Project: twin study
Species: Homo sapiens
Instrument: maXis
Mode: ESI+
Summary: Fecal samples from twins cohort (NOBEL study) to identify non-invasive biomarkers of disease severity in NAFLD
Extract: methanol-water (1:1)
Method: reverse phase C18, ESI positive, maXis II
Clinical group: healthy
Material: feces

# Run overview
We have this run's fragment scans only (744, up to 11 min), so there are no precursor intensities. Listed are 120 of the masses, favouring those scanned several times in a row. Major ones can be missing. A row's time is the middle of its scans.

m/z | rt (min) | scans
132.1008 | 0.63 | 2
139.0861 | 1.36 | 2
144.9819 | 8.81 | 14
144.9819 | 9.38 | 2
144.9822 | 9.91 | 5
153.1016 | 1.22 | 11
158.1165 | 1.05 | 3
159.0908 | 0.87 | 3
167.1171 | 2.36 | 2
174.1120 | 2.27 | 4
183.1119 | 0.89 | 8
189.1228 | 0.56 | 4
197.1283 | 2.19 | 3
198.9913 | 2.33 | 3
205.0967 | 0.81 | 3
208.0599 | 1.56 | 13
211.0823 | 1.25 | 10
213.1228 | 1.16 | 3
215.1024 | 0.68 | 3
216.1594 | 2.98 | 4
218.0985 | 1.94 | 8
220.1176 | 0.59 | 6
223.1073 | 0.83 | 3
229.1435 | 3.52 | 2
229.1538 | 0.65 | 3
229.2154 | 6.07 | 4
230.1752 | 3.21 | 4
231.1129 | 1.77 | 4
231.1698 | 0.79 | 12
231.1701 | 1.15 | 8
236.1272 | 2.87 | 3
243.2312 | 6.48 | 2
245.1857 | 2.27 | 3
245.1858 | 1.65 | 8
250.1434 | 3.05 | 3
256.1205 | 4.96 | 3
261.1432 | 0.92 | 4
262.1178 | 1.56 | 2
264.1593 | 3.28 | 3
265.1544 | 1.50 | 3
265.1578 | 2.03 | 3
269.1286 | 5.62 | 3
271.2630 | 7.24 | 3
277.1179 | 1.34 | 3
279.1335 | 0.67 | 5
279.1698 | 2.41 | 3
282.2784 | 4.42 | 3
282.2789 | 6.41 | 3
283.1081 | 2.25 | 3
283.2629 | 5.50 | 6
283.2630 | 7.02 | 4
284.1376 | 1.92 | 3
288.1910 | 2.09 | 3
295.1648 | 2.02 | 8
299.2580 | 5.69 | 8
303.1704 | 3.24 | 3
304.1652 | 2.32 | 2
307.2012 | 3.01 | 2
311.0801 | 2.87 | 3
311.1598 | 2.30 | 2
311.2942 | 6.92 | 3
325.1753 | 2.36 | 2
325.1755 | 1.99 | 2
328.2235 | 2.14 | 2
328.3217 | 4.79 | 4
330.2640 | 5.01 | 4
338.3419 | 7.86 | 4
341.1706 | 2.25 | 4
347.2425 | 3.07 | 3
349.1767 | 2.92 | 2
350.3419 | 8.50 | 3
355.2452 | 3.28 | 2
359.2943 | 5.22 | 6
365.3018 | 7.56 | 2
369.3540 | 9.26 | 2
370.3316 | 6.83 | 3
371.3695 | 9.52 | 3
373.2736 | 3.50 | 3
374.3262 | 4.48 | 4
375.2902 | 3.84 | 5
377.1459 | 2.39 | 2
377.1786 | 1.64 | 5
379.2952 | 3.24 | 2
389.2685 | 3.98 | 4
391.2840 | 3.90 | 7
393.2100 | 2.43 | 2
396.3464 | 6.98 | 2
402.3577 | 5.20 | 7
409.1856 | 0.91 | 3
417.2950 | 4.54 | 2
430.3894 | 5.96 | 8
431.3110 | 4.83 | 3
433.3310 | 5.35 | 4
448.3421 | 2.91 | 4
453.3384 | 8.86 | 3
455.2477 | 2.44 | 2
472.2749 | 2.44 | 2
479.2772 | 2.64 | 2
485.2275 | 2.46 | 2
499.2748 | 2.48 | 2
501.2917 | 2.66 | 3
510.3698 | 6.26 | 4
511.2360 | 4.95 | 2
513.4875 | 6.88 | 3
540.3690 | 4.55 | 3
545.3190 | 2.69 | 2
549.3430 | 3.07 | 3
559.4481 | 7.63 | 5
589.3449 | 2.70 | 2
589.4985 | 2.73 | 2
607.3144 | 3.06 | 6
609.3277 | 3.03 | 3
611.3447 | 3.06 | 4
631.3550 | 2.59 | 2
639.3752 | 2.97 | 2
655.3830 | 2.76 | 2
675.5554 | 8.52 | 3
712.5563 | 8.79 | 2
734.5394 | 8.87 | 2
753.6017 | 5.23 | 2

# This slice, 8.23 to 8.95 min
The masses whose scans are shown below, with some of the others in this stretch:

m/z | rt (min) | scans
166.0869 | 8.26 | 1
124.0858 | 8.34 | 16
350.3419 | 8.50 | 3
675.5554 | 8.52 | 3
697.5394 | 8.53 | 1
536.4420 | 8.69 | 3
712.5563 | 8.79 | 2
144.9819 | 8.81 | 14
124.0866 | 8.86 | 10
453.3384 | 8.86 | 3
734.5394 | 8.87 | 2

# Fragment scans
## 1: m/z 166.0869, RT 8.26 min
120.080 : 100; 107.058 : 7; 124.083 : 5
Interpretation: Ion C9H12NO2+, likely [M+H]+ of C9H11NO2; structure open.
Peak formulas, by exact mass:
120.080 C8H10N+
Structure candidates for C9H11NO2 [M+H]+, most likely first:
Phenylalanine, NC(Cc1ccccc1)C(=O)O 27%
other 73%

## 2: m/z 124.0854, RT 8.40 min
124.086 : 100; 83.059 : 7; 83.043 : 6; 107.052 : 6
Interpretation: Composition C6H10N3+; not identified further. A better scan would help confirm this.

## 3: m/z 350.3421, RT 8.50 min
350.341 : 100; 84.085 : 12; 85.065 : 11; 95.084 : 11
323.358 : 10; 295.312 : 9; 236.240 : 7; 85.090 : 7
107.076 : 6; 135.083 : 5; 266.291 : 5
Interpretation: Best ion formula, uncertain: C23H44NO+. A better scan would help confirm this.

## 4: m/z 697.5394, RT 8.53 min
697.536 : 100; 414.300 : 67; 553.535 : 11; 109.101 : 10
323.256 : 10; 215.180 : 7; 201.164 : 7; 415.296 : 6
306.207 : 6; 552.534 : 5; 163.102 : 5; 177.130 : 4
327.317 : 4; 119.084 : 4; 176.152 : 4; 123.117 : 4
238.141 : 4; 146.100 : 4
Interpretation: Composition C44H73O6+; not identified further. Another ion of the same compound would help confirm this.

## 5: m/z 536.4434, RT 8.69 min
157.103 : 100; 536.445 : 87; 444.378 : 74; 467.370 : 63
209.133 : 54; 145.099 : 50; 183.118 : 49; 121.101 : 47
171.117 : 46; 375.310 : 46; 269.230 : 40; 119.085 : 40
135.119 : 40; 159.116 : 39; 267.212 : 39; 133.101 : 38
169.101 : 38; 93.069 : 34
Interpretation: Composition C31H63KNO3+; not identified further. Another ion of the same compound would help confirm this.

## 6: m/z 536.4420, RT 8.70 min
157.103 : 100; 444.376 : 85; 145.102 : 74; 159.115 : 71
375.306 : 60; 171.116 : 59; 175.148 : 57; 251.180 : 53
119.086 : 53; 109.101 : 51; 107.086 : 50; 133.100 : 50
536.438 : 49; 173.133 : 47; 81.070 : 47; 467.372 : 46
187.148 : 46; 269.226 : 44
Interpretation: By mass alone: 171.116 C13H15+, 109.101 C8H13+, 107.086 C8H11+, 81.070 C6H9+. Formula: undetermined. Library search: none.

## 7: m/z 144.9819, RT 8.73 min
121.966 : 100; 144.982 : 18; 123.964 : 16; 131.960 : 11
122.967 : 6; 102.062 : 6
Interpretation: Likely inorganic or metal-containing ion.

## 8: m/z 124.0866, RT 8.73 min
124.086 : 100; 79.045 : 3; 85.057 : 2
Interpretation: Composition C6H10N3+; not identified further. A better scan would help confirm this.

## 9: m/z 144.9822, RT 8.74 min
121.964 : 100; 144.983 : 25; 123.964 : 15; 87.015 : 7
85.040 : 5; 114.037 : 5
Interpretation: Best ion formula, uncertain: C5H2N2NaS+. Much of the strong signal is not assigned to this ion.

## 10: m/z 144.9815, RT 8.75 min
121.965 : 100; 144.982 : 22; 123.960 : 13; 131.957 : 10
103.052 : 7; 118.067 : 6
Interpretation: Likely inorganic or metal-containing ion.

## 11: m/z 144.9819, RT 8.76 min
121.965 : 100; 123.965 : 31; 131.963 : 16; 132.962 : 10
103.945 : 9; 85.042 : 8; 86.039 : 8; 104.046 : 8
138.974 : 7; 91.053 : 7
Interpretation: Likely inorganic or metal-containing ion.

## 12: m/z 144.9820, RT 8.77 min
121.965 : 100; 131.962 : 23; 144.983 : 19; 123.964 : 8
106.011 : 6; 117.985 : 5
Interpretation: Likely inorganic or metal-containing ion.

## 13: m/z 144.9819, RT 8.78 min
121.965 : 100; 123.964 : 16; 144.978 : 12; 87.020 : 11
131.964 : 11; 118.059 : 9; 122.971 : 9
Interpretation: Likely inorganic or metal-containing ion.

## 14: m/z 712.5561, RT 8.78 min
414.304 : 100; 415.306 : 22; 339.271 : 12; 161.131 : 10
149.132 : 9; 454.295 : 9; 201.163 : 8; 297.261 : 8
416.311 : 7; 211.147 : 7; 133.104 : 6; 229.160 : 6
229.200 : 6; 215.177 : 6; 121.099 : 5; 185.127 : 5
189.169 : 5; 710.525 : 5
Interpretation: Composition C44H74NO6+; not identified further. A better scan would help confirm this.

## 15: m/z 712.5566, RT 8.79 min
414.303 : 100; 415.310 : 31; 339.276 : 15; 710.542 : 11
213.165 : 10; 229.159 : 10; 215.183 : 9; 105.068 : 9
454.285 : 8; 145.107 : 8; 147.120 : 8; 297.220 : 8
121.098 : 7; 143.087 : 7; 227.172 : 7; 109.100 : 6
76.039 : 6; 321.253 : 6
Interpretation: Composition C44H74NO6+; not identified further. A better scan would help confirm this.

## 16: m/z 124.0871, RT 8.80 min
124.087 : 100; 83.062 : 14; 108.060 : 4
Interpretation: Composition C6H10N3+; not identified further. A better scan would help confirm this.

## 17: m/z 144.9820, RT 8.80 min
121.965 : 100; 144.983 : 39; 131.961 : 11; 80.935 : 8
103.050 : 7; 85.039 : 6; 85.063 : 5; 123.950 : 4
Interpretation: Likely inorganic or metal-containing ion.

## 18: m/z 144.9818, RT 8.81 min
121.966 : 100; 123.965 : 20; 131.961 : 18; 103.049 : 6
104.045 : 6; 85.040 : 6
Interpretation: Likely inorganic or metal-containing ion.

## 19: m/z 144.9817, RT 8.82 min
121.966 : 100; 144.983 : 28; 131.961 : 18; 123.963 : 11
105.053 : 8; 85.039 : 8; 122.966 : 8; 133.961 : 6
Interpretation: Likely inorganic or metal-containing ion.

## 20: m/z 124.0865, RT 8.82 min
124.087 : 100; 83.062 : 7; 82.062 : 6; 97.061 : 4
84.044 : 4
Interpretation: Best ion formula, uncertain: C6H10N3+.

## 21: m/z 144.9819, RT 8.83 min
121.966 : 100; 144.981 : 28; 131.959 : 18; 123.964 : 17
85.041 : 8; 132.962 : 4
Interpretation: Likely inorganic or metal-containing ion.

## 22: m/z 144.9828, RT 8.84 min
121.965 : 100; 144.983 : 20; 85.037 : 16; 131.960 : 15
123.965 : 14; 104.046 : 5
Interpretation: Best ion formula, uncertain: C5H2N2NaS+. A better scan would help confirm this. Much of the strong signal is not assigned to this ion.

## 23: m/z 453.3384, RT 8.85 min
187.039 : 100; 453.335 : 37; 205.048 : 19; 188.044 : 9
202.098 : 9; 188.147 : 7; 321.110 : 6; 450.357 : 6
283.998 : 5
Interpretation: Best ion formula, uncertain: C30H45O3+. A better scan would help confirm this.
Peak formulas, by exact mass:
453.335 precursor
187.039 C11H7O3+

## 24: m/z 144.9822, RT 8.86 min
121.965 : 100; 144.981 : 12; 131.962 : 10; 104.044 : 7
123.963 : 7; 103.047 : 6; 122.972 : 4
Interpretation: Best ion formula, uncertain: C2H7ClO3P+. A better scan would help confirm this. Much of the strong signal is not assigned to this ion.

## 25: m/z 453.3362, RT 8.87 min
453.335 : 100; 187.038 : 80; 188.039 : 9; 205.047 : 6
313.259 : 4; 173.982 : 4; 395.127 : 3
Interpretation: Best ion formula, uncertain: C30H45O3+. A better scan would help confirm this.
Peak formulas, by exact mass:
453.335 precursor
187.038 C11H7O3+

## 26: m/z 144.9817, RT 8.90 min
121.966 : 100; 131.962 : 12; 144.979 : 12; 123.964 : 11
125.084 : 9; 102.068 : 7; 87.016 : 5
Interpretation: Likely inorganic or metal-containing ion.

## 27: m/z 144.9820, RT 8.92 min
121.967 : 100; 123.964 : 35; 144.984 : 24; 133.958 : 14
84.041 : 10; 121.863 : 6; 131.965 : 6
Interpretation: Likely inorganic or metal-containing ion.

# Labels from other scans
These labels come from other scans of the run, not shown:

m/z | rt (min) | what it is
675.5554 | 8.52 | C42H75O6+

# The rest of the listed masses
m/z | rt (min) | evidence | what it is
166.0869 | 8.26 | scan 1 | probably C9H11NO2 [M+H]+
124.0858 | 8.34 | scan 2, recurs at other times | probably C6H10N3+ (perhaps background, or a peak's tail)
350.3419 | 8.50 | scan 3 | tentatively C23H44NO+
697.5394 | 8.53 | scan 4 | probably C44H73O6+
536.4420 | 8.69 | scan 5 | probably C31H63KNO3+
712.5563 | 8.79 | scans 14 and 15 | probably C44H74NO6+
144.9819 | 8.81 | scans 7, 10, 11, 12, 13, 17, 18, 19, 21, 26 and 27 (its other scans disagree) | probably an inorganic or metal-containing ion
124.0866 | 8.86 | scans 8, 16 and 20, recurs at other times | probably C6H10N3+ (perhaps background, or a peak's tail)
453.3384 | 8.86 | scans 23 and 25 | tentatively C30H45O3+
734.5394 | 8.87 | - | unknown